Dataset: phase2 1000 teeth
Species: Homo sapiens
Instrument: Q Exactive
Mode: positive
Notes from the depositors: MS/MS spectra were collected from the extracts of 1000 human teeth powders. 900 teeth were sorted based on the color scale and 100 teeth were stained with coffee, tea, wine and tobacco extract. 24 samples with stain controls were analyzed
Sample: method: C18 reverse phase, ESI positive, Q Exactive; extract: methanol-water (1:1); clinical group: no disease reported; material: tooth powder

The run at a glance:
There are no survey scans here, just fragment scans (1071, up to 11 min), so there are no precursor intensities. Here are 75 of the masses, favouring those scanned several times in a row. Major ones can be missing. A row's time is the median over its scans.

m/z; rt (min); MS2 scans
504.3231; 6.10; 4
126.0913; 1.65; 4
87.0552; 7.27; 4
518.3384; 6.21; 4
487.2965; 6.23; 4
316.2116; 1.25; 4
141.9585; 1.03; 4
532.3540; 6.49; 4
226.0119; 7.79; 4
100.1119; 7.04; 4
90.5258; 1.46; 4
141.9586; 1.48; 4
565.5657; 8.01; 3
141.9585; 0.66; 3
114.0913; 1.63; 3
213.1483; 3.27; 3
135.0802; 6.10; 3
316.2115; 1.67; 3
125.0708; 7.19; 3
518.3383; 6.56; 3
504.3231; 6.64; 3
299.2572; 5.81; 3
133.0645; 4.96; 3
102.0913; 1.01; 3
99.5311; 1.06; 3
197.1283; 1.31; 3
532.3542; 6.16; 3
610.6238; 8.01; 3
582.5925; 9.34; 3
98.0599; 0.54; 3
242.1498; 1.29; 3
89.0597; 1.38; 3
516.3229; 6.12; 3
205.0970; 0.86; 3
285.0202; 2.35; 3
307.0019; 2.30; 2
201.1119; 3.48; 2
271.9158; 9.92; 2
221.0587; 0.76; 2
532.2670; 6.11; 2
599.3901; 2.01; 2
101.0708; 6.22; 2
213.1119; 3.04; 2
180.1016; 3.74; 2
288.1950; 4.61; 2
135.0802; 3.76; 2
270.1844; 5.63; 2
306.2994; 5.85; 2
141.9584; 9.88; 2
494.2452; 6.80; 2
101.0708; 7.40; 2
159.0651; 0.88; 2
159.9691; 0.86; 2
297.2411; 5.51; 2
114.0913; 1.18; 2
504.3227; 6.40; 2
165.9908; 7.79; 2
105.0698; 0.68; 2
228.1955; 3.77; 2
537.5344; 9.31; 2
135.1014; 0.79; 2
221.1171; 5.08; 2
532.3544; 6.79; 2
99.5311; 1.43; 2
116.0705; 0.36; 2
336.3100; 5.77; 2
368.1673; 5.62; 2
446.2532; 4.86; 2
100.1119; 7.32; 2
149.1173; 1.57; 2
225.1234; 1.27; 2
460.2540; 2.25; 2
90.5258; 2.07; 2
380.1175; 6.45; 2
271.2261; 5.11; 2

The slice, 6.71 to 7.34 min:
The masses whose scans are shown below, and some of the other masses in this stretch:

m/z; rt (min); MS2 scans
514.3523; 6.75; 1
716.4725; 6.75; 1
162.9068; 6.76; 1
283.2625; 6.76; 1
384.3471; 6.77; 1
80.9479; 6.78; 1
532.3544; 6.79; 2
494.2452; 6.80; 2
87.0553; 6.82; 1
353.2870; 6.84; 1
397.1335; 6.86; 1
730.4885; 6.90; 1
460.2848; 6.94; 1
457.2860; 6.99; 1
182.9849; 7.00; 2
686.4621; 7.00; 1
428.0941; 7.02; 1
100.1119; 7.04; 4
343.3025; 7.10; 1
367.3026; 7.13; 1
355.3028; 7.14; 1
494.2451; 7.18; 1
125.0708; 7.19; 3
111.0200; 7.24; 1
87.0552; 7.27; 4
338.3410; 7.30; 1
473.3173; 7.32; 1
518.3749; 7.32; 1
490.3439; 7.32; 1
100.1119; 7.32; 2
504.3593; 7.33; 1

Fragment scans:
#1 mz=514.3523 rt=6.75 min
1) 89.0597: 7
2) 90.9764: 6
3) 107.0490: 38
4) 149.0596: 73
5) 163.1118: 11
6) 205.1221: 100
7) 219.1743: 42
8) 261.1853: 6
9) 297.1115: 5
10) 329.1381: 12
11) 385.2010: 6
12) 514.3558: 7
Composition C31H48NO5+; not identified further.
Peaks: m/z 514.3558 C31H48NO5+ (precursor); m/z 385.2010 C23H29O5+ (loss of C8H19N); m/z 329.1381 C19H21O5+ (loss of C12H27N); m/z 261.1853 C17H25O2+; m/z 219.1743 C15H23O+; m/z 205.1221 C13H17O2+; m/z 163.1118 C11H15O+; m/z 149.0596 C9H9O2+; m/z 107.0490 C7H7O+

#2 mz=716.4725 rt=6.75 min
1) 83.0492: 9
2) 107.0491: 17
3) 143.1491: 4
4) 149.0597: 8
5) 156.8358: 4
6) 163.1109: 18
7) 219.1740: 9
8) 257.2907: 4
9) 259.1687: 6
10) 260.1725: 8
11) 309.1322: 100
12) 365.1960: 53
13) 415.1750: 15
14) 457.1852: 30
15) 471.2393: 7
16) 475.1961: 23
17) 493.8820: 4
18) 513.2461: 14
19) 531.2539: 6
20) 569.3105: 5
Ion C41H66NO9+, likely [M+NH4]+ of C41H62O9; structure open.
Peaks: m/z 475.1961 C25H31O9+; m/z 471.2393 C27H35O7+; m/z 415.1750 C23H27O7+; m/z 365.1960 C20H29O6+; m/z 309.1322 C16H21O6+; m/z 259.1687 C17H23O2+; m/z 219.1740 C15H23O+; m/z 163.1109 C11H15O+; m/z 149.0597 C9H9O2+; m/z 107.0491 C7H7O+; m/z 83.0492 C5H7O+
Ranked candidates for C41H62O9 [M+NH4]+: CC(=O)OCC(CO)(COC(=O)CCc1cc(C(C)(C)C)c(O)c(C(C)(C)C)c1)COC(=O)CCc1cc(C(C)(C)C)c(O)c(C(C)(C)C)c1 (in silico), p=18%; other, p=82%

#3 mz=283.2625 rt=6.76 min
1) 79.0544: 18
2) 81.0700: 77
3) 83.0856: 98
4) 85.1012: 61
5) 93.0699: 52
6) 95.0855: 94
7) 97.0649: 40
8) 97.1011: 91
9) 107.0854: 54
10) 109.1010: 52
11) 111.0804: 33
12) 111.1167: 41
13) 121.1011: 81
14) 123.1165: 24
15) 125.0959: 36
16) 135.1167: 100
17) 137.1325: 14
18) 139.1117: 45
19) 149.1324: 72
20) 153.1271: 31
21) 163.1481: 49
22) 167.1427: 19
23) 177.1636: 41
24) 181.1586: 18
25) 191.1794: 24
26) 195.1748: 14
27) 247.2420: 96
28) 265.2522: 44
Composition C18H35O2+; not identified further.
Peaks: m/z 265.2522 C18H33O+ (loss of H2O); m/z 247.2420 C18H31+ (loss of 2 H2O); m/z 195.1748 C13H23O+ (loss of C5H12O); m/z 181.1586 C12H21O+ (loss of C6H14O); m/z 167.1427 C11H19O+ (loss of C7H16O); m/z 153.1271 C10H17O+ (loss of C8H18O); m/z 149.1324 C11H17+; m/z 139.1117 C9H15O+ (loss of C9H20O); m/z 137.1325 C10H17+ (loss of C8H18O2); m/z 135.1167 C10H15+; m/z 125.0959 C8H13O+ (loss of C10H22O); m/z 123.1165 C9H15+ (loss of C9H20O2); m/z 121.1011 C9H13+; m/z 111.1167 C8H15+ (loss of C10H20O2); m/z 111.0804 C7H11O+ (loss of C11H24O); m/z 109.1010 C8H13+ (loss of C10H22O2); m/z 107.0854 C8H11+; m/z 97.1011 C7H13+ (loss of C11H22O2); m/z 97.0649 C6H9O+ (loss of C12H26O); m/z 95.0855 C7H11+ (loss of C11H24O2); m/z 93.0699 C7H9+; m/z 85.1012 C6H13+ (loss of C12H22O2); m/z 83.0856 C6H11+; m/z 81.0700 C6H9+; m/z 79.0544 C6H7+

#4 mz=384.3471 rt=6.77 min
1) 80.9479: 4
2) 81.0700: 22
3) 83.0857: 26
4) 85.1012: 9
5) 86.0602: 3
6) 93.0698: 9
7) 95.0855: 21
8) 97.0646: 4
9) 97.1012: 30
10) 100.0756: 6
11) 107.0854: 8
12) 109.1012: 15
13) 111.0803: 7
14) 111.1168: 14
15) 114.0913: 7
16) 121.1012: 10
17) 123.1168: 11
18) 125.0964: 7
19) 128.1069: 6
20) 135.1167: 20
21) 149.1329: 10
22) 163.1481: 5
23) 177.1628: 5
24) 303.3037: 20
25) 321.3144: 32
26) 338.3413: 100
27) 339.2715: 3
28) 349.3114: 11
Ion C23H46NO3+, likely [M+H]+ of C23H45NO3; structure open.
Peaks: m/z 338.3413 C22H44NO+ (loss of CH2O2); m/z 321.3144 C22H41O+ (loss of CH5NO2); m/z 303.3037 C22H39+; m/z 177.1628 C13H21+; m/z 163.1481 C12H19+; m/z 149.1329 C11H17+; m/z 135.1167 C10H15+; m/z 128.1069 C7H14NO+; m/z 125.0964 C8H13O+; m/z 123.1168 C9H15+; m/z 121.1012 C9H13+; m/z 114.0913 C6H12NO+; m/z 111.1168 C8H15+; m/z 111.0803 C7H11O+; m/z 109.1012 C8H13+; m/z 107.0854 C8H11+; m/z 100.0756 C5H10NO+; m/z 97.1012 C7H13+; m/z 95.0855 C7H11+; m/z 93.0698 C7H9+; m/z 85.1012 C6H13+; m/z 83.0857 C6H11+; m/z 81.0700 C6H9+
Ranked candidates for C23H45NO3 [M+H]+: 23-amino-23-oxotricosanoic acid, NC(=O)CCCCCCCCCCCCCCCCCCCCCC(=O)O, p=14%; other, p=86%

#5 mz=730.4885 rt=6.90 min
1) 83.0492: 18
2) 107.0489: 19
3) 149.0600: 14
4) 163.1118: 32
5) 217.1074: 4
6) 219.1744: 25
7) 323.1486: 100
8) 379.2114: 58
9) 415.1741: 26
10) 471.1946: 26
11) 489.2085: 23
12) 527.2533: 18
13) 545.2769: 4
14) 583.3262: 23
Ion C42H68NO9+, likely [M+NH4]+ of C42H64O9; structure open. Likely class: Benzene and substituted derivatives.
Peaks: m/z 415.1741 C23H27O7+; m/z 379.2114 C21H31O6+; m/z 323.1486 C17H23O6+; m/z 219.1744 C15H23O+; m/z 163.1118 C11H15O+; m/z 149.0600 C9H9O2+; m/z 107.0489 C7H7O+; m/z 83.0492 C5H7O+
Ranked candidates for C42H64O9 [M+NH4]+: CCC(=O)OCC(CO)(COC(=O)CCc1cc(C(C)(C)C)c(O)c(C(C)(C)C)c1)COC(=O)CCc1cc(C(C)(C)C)c(O)c(C(C)(C)C)c1 (in silico), p=12%; CC(C)(C)c1cc(CCC(=O)OCC(CO)(COCC2CO2)COC(=O)CCc2cc(C(C)(C)C)c(O)c(C(C)(C)C)c2)cc(C(C)(C)C)c1O (in silico), p=8%; other, p=80%

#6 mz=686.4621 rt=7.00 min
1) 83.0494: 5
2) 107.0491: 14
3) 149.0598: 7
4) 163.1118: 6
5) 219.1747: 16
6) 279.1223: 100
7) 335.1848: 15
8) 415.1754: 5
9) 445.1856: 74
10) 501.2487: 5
Ion C40H64NO8+, likely [M+NH4]+ of C40H60O8; structure open.
Peaks: m/z 501.2487 C28H37O8+ (loss of C12H27N); m/z 445.1856 C24H29O8+; m/z 415.1754 C23H27O7+; m/z 335.1848 C19H27O5+; m/z 279.1223 C15H19O5+; m/z 219.1747 C15H23O+; m/z 163.1118 C11H15O+; m/z 149.0598 C9H9O2+; m/z 107.0491 C7H7O+; m/z 83.0494 C5H7O+
Ranked candidates for C40H60O8 [M+NH4]+: CC(C)(C)c1cc(CCC(=O)OCC2(COC(=O)CCc3cc(C(C)(C)C)c(O)c(C(C)(C)C)c3)COCOC2)cc(C(C)(C)C)c1O (in silico), p=19%; CC(COC=O)(COC(=O)CCc1cc(C(C)(C)C)c(O)c(C(C)(C)C)c1)COC(=O)CCc1cc(C(C)(C)C)c(O)c(C(C)(C)C)c1, p=5%; other, p=76%

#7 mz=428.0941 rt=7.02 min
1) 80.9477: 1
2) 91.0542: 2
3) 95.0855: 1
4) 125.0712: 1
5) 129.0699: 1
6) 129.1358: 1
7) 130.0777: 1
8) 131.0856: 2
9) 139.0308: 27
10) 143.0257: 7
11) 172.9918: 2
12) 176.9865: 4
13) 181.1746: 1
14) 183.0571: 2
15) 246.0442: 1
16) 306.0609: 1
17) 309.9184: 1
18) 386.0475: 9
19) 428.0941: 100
Mass differences fit C3H6 to 386.0475. Fragments with one fitting formula: 131.0856 C10H11+, 129.0699 C10H9+, 91.0542 C7H7+. No confident formula. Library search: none.

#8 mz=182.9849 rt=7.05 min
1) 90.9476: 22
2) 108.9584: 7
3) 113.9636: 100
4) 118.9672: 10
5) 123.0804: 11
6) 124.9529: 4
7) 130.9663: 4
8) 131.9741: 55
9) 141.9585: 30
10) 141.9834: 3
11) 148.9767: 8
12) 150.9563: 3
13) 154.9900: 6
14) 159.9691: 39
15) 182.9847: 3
Reads as inorganic or metal-containing ion.

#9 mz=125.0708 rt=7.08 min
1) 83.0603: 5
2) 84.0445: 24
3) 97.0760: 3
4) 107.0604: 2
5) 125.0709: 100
Composition C6H9N2O+; not identified further.
Peaks: m/z 125.0709 C6H9N2O+ (precursor); m/z 107.0604 C6H7N2+ (loss of H2O); m/z 97.0760 C5H9N2+ (loss of CO); m/z 84.0445 C4H6NO+ (loss of C2H3N); m/z 83.0603 C4H7N2+ (loss of C2H2O)

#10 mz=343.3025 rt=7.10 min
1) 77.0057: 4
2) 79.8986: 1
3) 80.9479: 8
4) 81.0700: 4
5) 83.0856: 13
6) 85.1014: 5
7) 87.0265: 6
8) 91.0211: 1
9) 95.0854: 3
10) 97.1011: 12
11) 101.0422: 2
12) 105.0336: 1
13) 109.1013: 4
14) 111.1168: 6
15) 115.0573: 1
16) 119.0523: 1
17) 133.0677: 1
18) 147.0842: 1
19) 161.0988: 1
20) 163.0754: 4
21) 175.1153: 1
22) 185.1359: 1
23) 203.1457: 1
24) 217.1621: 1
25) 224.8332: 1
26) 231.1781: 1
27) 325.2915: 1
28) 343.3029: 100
Fragments with one fitting formula: 111.1168 C8H15+, 109.1013 C8H13+, 97.1011 C7H13+, 95.0854 C7H11+, 85.1014 C6H13+, 83.0856 C6H11+, 81.0700 C6H9+. No confident formula. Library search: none.

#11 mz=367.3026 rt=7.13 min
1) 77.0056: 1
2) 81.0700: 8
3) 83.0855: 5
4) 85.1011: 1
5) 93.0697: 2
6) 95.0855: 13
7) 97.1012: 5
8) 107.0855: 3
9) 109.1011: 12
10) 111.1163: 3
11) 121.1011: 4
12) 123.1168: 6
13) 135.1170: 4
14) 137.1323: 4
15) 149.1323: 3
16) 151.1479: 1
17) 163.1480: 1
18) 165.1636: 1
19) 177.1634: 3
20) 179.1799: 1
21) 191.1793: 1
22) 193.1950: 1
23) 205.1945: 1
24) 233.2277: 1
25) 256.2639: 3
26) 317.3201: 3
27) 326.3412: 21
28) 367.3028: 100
Fragments with one fitting formula: 165.1636 C12H21+, 163.1480 C12H19+, 149.1323 C11H17+, 137.1323 C10H17+, 135.1170 C10H15+, 123.1168 C9H15+, 121.1011 C9H13+, 111.1163 C8H15+, 109.1011 C8H13+, 107.0855 C8H11+, 97.1012 C7H13+, 95.0855 C7H11+, 93.0697 C7H9+, 83.0855 C6H11+, 81.0700 C6H9+. No confident formula. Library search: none.

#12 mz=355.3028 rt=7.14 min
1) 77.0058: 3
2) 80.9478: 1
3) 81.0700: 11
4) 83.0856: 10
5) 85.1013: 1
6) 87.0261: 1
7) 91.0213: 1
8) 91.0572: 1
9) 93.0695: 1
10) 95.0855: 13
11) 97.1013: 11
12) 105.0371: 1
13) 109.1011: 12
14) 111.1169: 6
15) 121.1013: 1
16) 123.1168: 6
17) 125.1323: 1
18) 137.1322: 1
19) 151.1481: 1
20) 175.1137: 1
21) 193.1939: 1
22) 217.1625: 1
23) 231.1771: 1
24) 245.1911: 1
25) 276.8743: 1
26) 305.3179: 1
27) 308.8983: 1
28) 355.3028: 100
Fragments with one fitting formula: 151.1481 C11H19+, 137.1322 C10H17+, 125.1323 C9H17+, 123.1168 C9H15+, 121.1013 C9H13+, 111.1169 C8H15+, 109.1011 C8H13+, 97.1013 C7H13+, 95.0855 C7H11+, 93.0695 C7H9+, 85.1013 C6H13+, 83.0856 C6H11+, 81.0700 C6H9+. Tentative formulas, best first: C22H43OS+, score 0.13. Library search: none.

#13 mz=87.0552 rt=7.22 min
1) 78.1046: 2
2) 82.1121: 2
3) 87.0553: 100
Tentative composition C3H7N2O+. A better scan would help confirm this.

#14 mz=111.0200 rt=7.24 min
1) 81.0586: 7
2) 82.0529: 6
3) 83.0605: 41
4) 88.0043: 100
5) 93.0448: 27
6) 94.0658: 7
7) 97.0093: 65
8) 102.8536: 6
Tentative composition C2H8O3P+. A better scan would help confirm this.

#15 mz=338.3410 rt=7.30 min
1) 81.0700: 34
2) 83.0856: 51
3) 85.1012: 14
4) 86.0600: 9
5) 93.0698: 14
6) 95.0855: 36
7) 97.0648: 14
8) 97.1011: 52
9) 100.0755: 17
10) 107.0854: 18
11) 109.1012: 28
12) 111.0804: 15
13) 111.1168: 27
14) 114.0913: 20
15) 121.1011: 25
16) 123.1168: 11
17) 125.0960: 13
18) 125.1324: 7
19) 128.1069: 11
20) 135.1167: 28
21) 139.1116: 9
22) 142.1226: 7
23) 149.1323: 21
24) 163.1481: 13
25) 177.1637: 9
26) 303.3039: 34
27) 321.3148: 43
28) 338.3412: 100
Ion C22H44NO+, likely [M+H]+ of C22H43NO; structure open. Likely class: Fatty Acyls.
Peaks: m/z 338.3412 C22H44NO+ (precursor); m/z 321.3148 C22H41O+ (loss of NH3); m/z 303.3039 C22H39+ (loss of H2O + NH3); m/z 177.1637 C13H21+; m/z 163.1481 C12H19+; m/z 149.1323 C11H17+; m/z 142.1226 C8H16NO+ (loss of C14H28); m/z 139.1116 C9H15O+ (loss of C13H29N); m/z 135.1167 C10H15+; m/z 128.1069 C7H14NO+; m/z 125.1324 C9H17+; m/z 125.0960 C8H13O+; m/z 123.1168 C9H15+; m/z 121.1011 C9H13+; m/z 114.0913 C6H12NO+; m/z 111.1168 C8H15+; m/z 111.0804 C7H11O+; m/z 109.1012 C8H13+; m/z 107.0854 C8H11+; m/z 100.0755 C5H10NO+; m/z 97.1011 C7H13+; m/z 97.0648 C6H9O+; m/z 95.0855 C7H11+; m/z 93.0698 C7H9+; m/z 86.0600 C4H8NO+; m/z 85.1012 C6H13+; m/z 83.0856 C6H11+; m/z 81.0700 C6H9+

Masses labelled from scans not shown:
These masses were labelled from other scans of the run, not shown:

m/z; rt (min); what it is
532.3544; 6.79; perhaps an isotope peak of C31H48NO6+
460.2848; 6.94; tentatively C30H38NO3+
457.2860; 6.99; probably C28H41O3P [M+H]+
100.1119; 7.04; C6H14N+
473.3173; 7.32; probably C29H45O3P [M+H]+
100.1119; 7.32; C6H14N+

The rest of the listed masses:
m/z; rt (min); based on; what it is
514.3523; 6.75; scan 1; C31H48NO5+
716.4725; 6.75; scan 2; probably C41H62O9 [M+NH4]+
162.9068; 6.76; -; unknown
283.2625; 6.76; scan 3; C18H35O2+
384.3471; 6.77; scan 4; probably C23H45NO3 [M+H]+
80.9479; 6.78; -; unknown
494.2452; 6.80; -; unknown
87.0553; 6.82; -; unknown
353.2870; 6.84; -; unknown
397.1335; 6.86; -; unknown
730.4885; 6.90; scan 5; probably C42H64O9 [M+NH4]+
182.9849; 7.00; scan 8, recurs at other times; probably an inorganic or metal-containing ion (perhaps background, or a peak's tail)
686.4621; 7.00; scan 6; probably C40H60O8 [M+NH4]+
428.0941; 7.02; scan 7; unknown
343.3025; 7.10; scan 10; unknown
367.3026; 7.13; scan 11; unknown
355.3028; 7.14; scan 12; unknown
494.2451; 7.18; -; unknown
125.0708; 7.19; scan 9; C6H9N2O+
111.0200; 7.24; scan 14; tentatively C2H8O3P+
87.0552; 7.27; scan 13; tentatively C3H7N2O+
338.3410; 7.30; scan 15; probably C22H43NO [M+H]+
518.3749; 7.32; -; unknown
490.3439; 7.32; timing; probably [M+NH4]+ of the molecule that gives 473.3173 (C29H45O3P)
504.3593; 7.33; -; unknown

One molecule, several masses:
- At 7.32 min, 2 masses probably come from one molecule, C29H45O3P: 473.3173 [M+H]+ and 490.3439 [M+NH4]+.